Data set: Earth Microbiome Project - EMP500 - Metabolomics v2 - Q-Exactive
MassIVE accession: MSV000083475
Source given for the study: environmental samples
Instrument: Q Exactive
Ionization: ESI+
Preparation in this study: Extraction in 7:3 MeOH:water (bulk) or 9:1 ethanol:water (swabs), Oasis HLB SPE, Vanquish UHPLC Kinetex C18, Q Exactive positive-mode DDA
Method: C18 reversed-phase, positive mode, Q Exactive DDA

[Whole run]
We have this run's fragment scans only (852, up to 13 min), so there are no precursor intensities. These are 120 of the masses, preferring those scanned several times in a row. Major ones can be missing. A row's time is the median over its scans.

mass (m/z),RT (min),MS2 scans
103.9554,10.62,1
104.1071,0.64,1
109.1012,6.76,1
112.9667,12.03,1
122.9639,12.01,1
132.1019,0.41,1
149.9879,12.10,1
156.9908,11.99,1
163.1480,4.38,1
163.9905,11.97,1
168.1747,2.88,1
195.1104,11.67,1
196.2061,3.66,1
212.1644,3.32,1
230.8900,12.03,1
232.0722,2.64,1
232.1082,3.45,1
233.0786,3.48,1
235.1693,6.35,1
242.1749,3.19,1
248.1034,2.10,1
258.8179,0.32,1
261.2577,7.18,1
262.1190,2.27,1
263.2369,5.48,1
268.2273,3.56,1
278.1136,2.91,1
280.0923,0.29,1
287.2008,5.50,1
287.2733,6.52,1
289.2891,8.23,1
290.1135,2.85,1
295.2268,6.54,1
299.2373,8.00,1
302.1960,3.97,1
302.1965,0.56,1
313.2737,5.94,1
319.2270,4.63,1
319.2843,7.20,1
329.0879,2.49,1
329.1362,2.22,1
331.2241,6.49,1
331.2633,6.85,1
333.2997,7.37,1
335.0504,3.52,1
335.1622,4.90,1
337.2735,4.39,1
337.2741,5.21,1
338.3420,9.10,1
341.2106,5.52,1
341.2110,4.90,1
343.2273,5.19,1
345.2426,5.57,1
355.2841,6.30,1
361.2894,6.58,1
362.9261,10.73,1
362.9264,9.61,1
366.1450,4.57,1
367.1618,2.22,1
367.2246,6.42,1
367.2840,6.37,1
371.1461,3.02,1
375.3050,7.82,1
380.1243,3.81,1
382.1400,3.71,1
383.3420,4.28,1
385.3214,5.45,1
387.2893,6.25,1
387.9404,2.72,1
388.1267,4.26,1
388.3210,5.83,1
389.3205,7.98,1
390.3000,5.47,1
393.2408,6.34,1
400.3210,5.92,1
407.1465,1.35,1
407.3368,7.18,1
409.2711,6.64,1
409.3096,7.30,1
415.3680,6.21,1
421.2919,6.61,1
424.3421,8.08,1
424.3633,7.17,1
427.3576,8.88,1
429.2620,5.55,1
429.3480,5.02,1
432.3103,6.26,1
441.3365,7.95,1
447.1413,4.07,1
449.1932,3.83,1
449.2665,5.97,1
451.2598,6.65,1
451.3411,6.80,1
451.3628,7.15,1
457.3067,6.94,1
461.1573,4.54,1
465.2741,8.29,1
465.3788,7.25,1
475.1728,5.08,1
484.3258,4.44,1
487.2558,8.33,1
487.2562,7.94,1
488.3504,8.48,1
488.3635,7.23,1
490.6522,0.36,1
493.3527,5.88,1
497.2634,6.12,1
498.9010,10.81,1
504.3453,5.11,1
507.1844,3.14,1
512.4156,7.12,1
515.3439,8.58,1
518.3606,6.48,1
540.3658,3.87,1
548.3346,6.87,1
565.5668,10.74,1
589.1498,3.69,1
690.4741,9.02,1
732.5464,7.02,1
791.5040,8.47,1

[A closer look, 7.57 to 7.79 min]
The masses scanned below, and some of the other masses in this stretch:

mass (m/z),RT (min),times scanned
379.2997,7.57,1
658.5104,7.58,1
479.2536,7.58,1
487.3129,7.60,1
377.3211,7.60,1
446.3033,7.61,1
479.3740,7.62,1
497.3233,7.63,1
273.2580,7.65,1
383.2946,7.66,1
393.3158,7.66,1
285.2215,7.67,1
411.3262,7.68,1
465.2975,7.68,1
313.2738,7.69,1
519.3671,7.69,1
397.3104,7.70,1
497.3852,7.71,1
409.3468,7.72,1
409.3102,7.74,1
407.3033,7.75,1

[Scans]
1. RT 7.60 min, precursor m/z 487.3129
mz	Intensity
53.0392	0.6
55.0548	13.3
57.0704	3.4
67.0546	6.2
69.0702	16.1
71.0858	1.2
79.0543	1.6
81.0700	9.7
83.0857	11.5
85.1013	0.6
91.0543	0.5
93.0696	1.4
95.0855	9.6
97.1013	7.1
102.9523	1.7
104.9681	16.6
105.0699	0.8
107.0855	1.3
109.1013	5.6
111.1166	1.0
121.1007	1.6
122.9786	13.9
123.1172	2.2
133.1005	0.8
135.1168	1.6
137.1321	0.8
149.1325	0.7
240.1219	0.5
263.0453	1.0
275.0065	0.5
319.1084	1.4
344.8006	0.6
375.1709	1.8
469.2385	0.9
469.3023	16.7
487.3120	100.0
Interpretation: Precursor loses H2O to 469.3023. Low-mass fragments fit 135.1168 C10H15+, 123.1172 C9H15+, 111.1166 C8H15+, 109.1013 C8H13+, 107.0855 C8H11+, 105.0699 C8H9+, 97.1013 C7H13+, 95.0855 C7H11+, 93.0696 C7H9+, 83.0857 C6H11+, 81.0700 C6H9+, 79.0543 C6H7+, 71.0858 C5H11+, 69.0702 C5H9+, 67.0546 C5H7+, 57.0704 C4H9+, 55.0548 C4H7+.

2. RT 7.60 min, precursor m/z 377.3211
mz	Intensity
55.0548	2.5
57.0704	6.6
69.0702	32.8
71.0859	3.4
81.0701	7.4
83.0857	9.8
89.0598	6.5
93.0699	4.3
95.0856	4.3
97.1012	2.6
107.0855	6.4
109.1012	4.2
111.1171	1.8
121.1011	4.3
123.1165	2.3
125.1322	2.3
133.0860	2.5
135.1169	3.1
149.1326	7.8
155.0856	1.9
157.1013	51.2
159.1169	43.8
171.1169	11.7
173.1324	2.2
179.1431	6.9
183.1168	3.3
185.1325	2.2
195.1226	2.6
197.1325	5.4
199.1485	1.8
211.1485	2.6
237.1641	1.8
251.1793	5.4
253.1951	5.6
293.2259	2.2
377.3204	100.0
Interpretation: The ion is C28H41+.
Annotated peaks: 55.0548 C4H7+; 57.0704 C4H9+; 69.0702 C5H9+; 71.0859 C5H11+; 81.0701 C6H9+; 83.0857 C6H11+; 93.0699 C7H9+; 95.0856 C7H11+; 97.1012 C7H13+; 107.0855 C8H11+; 109.1012 C8H13+; 123.1165 C9H15+; 125.1322 C9H17+; 135.1169 C10H15+; 149.1326 C11H17+; 157.1013 C12H13+; 159.1169 C12H15+; 171.1169 C13H15+; 173.1324 C13H17+; 183.1168 C14H15+; 185.1325 C14H17+; 197.1325 C15H17+; 211.1485 C16H19+; 251.1793 C19H23+; 253.1951 C19H25+; 293.2259 C22H29+ (loss of C6H12); 377.3204 C28H41+ precursor
Chance of each structure for C28H44O2 [M+H-2H2O]+: CC1=C(C=CC2=CCCC3(C)C2CCC3C(C)C=CC(C)C(C)C)CC(O)CC1O, p=6%; CC(C)C(C)C=CC(C)C1CCC2C3=C(CCC21C)C1(C)CCC(O)CC1(O)C=C3 (in silico), p=5%; none of these, p=89%

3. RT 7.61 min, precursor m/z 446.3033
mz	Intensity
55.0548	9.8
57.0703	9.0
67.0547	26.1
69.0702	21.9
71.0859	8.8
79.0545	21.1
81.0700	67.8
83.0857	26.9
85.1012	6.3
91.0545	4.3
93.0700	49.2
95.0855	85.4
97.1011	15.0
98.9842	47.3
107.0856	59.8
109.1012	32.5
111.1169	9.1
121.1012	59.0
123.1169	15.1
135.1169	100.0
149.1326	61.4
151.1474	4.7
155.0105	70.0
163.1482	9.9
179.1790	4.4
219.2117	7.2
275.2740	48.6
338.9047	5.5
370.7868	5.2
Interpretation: Ion formula probably C25H45KNO3+. This ion alone may not settle the call.
Annotated peaks: 55.0548 C4H7+; 57.0703 C4H9+; 67.0547 C5H7+; 69.0702 C5H9+; 71.0859 C5H11+; 79.0545 C6H7+; 81.0700 C6H9+; 83.0857 C6H11+; 85.1012 C6H13+; 91.0545 C7H7+; 93.0700 C7H9+; 95.0855 C7H11+; 97.1011 C7H13+; 98.9842 C2H4KO2+; 107.0856 C8H11+; 109.1012 C8H13+; 111.1169 C8H15+; 123.1169 C9H15+; 135.1169 C10H15+; 149.1326 C11H17+; 151.1474 C11H19+; 155.0105 C5H8KO3+; 163.1482 C12H19+; 179.1790 C13H23+; 219.2117 C16H27+; 275.2740 C20H35+

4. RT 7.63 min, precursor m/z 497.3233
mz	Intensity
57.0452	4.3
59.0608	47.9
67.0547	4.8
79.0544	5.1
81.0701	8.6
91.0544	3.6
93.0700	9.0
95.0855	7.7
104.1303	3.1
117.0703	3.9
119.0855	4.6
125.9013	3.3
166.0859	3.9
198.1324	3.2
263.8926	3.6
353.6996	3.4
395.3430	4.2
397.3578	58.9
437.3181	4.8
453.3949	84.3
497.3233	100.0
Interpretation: Ion formula probably C29H46NaO5+. This scan alone may not settle the call. Some main peaks are unassigned, so the spectrum may be mixed.

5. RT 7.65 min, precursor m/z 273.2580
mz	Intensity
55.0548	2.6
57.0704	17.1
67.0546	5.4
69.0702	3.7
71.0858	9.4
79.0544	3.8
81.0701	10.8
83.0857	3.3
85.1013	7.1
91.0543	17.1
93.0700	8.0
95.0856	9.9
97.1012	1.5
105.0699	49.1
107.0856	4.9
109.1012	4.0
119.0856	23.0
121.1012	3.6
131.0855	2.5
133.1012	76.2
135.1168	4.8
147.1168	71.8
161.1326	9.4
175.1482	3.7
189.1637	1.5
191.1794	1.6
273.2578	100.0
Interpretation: The ion is C20H33+.
Annotated peaks: 57.0704 C4H9+; 67.0546 C5H7+; 69.0702 C5H9+; 71.0858 C5H11+; 79.0544 C6H7+; 81.0701 C6H9+; 83.0857 C6H11+; 85.1013 C6H13+; 91.0543 C7H7+; 93.0700 C7H9+; 95.0856 C7H11+; 105.0699 C8H9+; 107.0856 C8H11+; 109.1012 C8H13+; 119.0856 C9H11+; 133.1012 C10H13+; 135.1168 C10H15+; 147.1168 C11H15+; 161.1326 C12H17+; 175.1482 C13H19+ (loss of C7H14); 273.2578 C20H33+ precursor

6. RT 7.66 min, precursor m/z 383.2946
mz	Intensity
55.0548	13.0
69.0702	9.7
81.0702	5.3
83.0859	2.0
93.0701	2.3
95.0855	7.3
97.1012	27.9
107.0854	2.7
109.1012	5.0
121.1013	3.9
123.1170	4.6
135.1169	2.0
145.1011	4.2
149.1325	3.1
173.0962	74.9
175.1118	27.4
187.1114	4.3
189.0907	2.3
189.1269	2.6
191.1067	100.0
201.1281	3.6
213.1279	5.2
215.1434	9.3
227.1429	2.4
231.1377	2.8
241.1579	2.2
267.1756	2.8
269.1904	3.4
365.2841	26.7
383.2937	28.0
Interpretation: Ion C26H39O2+, likely [M+H]+ of C26H38O2; structure open. Class: Steroids and steroid derivatives.
Annotated peaks: 55.0548 C4H7+; 69.0702 C5H9+; 81.0702 C6H9+; 95.0855 C7H11+; 97.1012 C7H13+; 109.1012 C8H13+; 123.1170 C9H15+; 145.1011 C11H13+; 173.0962 C12H13O+; 175.1118 C12H15O+; 187.1114 C13H15O+; 191.1067 C12H15O2+; 213.1279 C15H17O+; 215.1434 C15H19O+; 365.2841 C26H37O+ (loss of H2O); 383.2937 C26H39O2+ precursor
Chance of each structure: CC(C)C=CC(C)C1CCC2C3=C(CCC21C)C1(C)CCC(O)CC1=CC3=O as [M+H]+ (in silico), p=11%; CC(C)CC=CCC1CCC2C1(C)CCC1C23C=CC2(CC(O)CCC12C)OO3 as [M+H-H2O]+, p=4%; none of these, p=85%

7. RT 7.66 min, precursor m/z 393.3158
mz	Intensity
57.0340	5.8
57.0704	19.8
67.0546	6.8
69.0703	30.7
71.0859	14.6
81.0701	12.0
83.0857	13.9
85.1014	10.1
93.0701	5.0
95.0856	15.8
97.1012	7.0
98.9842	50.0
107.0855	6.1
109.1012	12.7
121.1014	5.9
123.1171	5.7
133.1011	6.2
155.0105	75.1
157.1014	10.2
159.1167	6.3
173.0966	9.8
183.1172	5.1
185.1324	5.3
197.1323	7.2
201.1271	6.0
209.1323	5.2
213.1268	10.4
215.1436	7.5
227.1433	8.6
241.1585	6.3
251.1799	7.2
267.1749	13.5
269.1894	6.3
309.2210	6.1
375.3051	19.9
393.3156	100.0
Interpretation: The ion is C28H41O+. This scan alone may not settle the call.
Annotated peaks: 57.0340 C3H5O+; 57.0704 C4H9+; 67.0546 C5H7+; 69.0703 C5H9+; 71.0859 C5H11+; 81.0701 C6H9+; 83.0857 C6H11+; 85.1014 C6H13+; 93.0701 C7H9+; 95.0856 C7H11+; 97.1012 C7H13+; 107.0855 C8H11+; 109.1012 C8H13+; 123.1171 C9H15+; 133.1011 C10H13+; 157.1014 C12H13+; 159.1167 C12H15+; 173.0966 C12H13O+; 183.1172 C14H15+; 185.1324 C14H17+; 197.1323 C15H17+; 201.1271 C14H17O+; 209.1323 C16H17+; 213.1268 C15H17O+; 215.1436 C15H19O+; 227.1433 C16H19O+; 241.1585 C17H21O+; 251.1799 C19H23+; 267.1749 C19H23O+; 269.1894 C19H25O+; 309.2210 C22H29O+ (loss of C6H12); 375.3051 C28H39+ (loss of H2O); 393.3156 C28H41O+ precursor

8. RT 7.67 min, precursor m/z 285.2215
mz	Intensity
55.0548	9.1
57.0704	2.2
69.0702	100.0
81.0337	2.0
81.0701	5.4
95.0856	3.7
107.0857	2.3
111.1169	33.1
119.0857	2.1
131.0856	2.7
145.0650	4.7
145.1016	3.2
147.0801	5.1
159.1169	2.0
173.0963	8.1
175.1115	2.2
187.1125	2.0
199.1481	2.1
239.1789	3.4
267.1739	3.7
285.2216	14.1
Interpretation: The ion is C20H29O+.
Annotated peaks: 55.0548 C4H7+; 69.0702 C5H9+; 81.0701 C6H9+; 111.1169 C8H15+; 145.0650 C10H9O+; 147.0801 C10H11O+; 173.0963 C12H13O+; 285.2216 C20H29O+ precursor

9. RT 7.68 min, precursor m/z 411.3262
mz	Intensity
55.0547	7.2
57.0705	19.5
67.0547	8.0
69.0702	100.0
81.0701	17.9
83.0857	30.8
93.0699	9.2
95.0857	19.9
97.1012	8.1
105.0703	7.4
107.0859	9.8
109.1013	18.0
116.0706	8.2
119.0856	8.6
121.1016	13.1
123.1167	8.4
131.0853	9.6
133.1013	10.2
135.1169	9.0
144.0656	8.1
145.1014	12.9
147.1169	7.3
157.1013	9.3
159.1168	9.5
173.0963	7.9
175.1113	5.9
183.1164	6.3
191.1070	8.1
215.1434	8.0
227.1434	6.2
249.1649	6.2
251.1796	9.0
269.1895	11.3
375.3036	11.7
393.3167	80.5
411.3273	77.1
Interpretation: The ion is C28H43O2+. Class: Steroids and steroid derivatives.
Annotated peaks: 55.0547 C4H7+; 57.0705 C4H9+; 67.0547 C5H7+; 69.0702 C5H9+; 81.0701 C6H9+; 83.0857 C6H11+; 93.0699 C7H9+; 95.0857 C7H11+; 97.1012 C7H13+; 105.0703 C8H9+; 107.0859 C8H11+; 109.1013 C8H13+; 119.0856 C9H11+; 123.1167 C9H15+; 131.0853 C10H11+; 133.1013 C10H13+; 135.1169 C10H15+; 145.1014 C11H13+; 147.1169 C11H15+; 157.1013 C12H13+; 159.1168 C12H15+; 173.0963 C12H13O+; 175.1113 C12H15O+; 183.1164 C14H15+; 191.1070 C12H15O2+; 215.1434 C15H19O+; 227.1434 C16H19O+; 251.1796 C19H23+; 269.1895 C19H25O+; 375.3036 C28H39+ (loss of 2 H2O); 411.3273 C28H43O2+ precursor

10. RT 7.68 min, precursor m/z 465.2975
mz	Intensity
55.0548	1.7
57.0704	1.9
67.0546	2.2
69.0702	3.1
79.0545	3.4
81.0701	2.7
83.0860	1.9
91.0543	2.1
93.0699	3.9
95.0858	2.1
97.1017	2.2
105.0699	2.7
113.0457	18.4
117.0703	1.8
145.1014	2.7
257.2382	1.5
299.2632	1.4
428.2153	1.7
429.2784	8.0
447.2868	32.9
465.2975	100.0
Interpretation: Ion formula probably C28H42NaO4+. This ion alone may not settle the call.
Annotated peaks: 55.0548 C4H7+; 57.0704 C4H9+; 67.0546 C5H7+; 69.0702 C5H9+; 79.0545 C6H7+; 81.0701 C6H9+; 83.0860 C6H11+; 91.0543 C7H7+; 93.0699 C7H9+; 95.0858 C7H11+; 97.1017 C7H13+; 105.0699 C8H9+; 117.0703 C9H9+; 145.1014 C11H13+; 447.2868 C28H40NaO3+ (loss of H2O); 465.2975 C28H42NaO4+ precursor

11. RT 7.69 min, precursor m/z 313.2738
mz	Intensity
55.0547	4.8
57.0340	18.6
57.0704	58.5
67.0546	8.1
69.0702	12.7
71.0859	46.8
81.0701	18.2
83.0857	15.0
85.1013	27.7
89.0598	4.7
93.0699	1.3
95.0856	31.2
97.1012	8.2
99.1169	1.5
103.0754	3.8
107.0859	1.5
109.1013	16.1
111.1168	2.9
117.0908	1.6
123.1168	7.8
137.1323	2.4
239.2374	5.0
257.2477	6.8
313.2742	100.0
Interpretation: The ion is C19H37O3+. Class: Glycerolipids.
Annotated peaks: 55.0547 C4H7+; 57.0340 C3H5O+; 57.0704 C4H9+; 67.0546 C5H7+; 69.0702 C5H9+; 71.0859 C5H11+; 81.0701 C6H9+; 83.0857 C6H11+; 85.1013 C6H13+; 95.0856 C7H11+; 97.1012 C7H13+; 103.0754 C5H11O2+; 109.1013 C8H13+; 111.1168 C8H15+; 123.1168 C9H15+; 137.1323 C10H17+; 239.2374 C16H31O+ (loss of C3H6O2); 257.2477 C16H33O2+ (loss of C3H4O); 313.2742 C19H37O3+ precursor

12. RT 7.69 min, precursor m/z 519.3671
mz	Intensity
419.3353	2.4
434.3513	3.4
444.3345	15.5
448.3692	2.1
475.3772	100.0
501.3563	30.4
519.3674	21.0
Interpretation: Precursor loses H2O to 501.3563, CO2 to 475.3772, C2H5NO2 to 444.3345. Ranked ion formulas (unconfirmed): C30H48N4NaO2+, score 0.30.

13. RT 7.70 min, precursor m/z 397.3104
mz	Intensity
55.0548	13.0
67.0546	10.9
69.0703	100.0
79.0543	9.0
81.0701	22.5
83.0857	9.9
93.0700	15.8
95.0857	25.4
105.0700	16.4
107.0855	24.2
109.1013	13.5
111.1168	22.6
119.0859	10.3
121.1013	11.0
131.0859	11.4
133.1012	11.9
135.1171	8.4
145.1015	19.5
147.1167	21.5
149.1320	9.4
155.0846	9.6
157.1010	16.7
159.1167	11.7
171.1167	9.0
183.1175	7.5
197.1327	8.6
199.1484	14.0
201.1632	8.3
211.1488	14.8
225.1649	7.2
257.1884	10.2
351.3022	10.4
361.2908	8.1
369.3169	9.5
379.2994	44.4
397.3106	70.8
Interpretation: The ion is C27H41O2+. Class: Steroids and steroid derivatives.
Annotated peaks: 55.0548 C4H7+; 67.0546 C5H7+; 69.0703 C5H9+; 79.0543 C6H7+; 81.0701 C6H9+; 83.0857 C6H11+; 93.0700 C7H9+; 95.0857 C7H11+; 105.0700 C8H9+; 107.0855 C8H11+; 109.1013 C8H13+; 111.1168 C8H15+; 119.0859 C9H11+; 131.0859 C10H11+; 133.1012 C10H13+; 135.1171 C10H15+; 145.1015 C11H13+; 147.1167 C11H15+; 149.1320 C11H17+; 155.0846 C12H11+; 157.1010 C12H13+; 159.1167 C12H15+; 171.1167 C13H15+; 183.1175 C14H15+; 197.1327 C15H17+; 199.1484 C15H19+; 201.1632 C15H21+; 211.1488 C16H19+; 379.2994 C27H39O+ (loss of H2O); 397.3106 C27H41O2+ precursor

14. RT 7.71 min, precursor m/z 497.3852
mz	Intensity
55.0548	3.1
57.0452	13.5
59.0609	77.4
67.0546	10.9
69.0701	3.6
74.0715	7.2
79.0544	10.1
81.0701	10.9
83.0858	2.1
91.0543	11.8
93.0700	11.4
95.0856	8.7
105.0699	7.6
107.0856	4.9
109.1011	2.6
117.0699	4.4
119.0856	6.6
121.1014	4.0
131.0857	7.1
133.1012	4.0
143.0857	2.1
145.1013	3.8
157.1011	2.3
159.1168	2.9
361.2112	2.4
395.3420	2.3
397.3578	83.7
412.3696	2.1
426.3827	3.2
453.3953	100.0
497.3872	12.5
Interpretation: Precursor loses CO2 to 453.3953. Low-mass fragments fit 131.0857 C10H11+, 119.0856 C9H11+, 105.0699 C8H9+, 95.0856 C7H11+, 93.0700 C7H9+, 91.0543 C7H7+, 81.0701 C6H9+, 79.0544 C6H7+, 74.0715 C2H8N3+, 67.0546 C5H7+, 59.0609 C2H7N2+, 57.0452 C2H5N2+. Ranked ion formulas (unconfirmed): C30H49N4O2+, score 0.41.

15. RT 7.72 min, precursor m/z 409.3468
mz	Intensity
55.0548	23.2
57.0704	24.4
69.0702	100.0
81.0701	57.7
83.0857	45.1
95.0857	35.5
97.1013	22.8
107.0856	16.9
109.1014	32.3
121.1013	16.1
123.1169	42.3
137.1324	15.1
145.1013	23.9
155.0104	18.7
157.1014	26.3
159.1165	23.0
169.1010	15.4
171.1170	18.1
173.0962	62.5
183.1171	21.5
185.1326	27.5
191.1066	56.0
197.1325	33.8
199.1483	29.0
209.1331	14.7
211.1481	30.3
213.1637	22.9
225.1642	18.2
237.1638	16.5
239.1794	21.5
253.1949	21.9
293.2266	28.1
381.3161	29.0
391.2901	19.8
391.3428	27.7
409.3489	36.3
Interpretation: Ion formula probably C29H45O+.
Annotated peaks: 55.0548 C4H7+; 57.0704 C4H9+; 69.0702 C5H9+; 81.0701 C6H9+; 83.0857 C6H11+; 95.0857 C7H11+; 97.1013 C7H13+; 107.0856 C8H11+; 109.1014 C8H13+; 123.1169 C9H15+; 137.1324 C10H17+; 145.1013 C11H13+; 157.1014 C12H13+; 159.1165 C12H15+; 169.1010 C13H13+; 171.1170 C13H15+; 173.0962 C12H13O+; 183.1171 C14H15+; 185.1326 C14H17+; 197.1325 C15H17+; 199.1483 C15H19+; 209.1331 C16H17+; 211.1481 C16H19+; 213.1637 C16H21+; 225.1642 C17H21+; 237.1638 C18H21+; 239.1794 C18H23+; 253.1949 C19H25+; 293.2266 C22H29+; 381.3161 C27H41O+ (loss of C2H4); 409.3489 C29H45O+ precursor

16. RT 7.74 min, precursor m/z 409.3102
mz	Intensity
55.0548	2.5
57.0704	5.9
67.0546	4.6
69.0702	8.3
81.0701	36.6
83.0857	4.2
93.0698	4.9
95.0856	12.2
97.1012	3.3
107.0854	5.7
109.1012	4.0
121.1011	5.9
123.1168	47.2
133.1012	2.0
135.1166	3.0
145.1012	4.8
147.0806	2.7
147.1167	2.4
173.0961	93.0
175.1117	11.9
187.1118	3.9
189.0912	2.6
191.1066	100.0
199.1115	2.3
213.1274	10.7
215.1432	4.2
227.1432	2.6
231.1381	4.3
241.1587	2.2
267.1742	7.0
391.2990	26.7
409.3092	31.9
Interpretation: The ion is C28H41O2+. This scan alone may not settle the call.
Annotated peaks: 57.0704 C4H9+; 67.0546 C5H7+; 69.0702 C5H9+; 81.0701 C6H9+; 83.0857 C6H11+; 93.0698 C7H9+; 95.0856 C7H11+; 107.0854 C8H11+; 109.1012 C8H13+; 123.1168 C9H15+; 145.1012 C11H13+; 173.0961 C12H13O+; 175.1117 C12H15O+; 191.1066 C12H15O2+; 213.1274 C15H17O+; 215.1432 C15H19O+; 231.1381 C15H19O2+; 267.1742 C19H23O+; 391.2990 C28H39O+ (loss of H2O); 409.3092 C28H41O2+ precursor

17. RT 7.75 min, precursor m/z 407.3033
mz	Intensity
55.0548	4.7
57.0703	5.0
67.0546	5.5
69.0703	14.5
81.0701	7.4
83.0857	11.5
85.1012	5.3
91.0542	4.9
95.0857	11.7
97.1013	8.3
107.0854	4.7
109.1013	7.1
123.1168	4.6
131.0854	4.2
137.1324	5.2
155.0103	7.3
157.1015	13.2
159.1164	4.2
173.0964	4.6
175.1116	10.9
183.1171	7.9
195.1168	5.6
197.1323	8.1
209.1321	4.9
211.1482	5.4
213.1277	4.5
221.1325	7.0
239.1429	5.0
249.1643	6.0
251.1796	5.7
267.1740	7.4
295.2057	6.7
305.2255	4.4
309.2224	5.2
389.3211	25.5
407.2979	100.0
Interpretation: Low-mass fragments fit 159.1164 C12H15+, 157.1015 C12H13+, 137.1324 C10H17+, 131.0854 C10H11+, 123.1168 C9H15+, 109.1013 C8H13+, 107.0854 C8H11+, 97.1013 C7H13+, 95.0857 C7H11+, 91.0542 C7H7+, 85.1012 C6H13+, 83.0857 C6H11+, 81.0701 C6H9+, 69.0703 C5H9+, 67.0546 C5H7+, 57.0703 C4H9+. Possible markers: 91.0542 (benzyl or tropylium).

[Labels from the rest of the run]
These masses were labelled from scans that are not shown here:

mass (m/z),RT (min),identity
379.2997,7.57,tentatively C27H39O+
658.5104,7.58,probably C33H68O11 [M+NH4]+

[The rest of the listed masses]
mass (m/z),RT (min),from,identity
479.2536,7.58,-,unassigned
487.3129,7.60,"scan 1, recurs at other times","unassigned (perhaps background, or a peak's tail)"
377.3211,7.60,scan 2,C28H41+
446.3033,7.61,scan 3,tentatively C25H45KNO3+
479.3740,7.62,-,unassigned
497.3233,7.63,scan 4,tentatively C29H46NaO5+ (the spectrum may be mixed)
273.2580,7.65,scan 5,C20H33+
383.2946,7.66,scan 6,probably C26H38O2 [M+H]+
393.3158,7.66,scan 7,probably C28H41O+
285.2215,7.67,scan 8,C20H29O+
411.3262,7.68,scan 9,C28H43O2+
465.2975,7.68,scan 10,tentatively C28H42NaO4+
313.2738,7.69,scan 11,C19H37O3+
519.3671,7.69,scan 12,unassigned
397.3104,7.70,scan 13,C27H41O2+
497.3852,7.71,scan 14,unassigned
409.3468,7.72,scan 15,tentatively C29H45O+
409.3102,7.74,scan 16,probably C28H41O2+
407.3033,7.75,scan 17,unassigned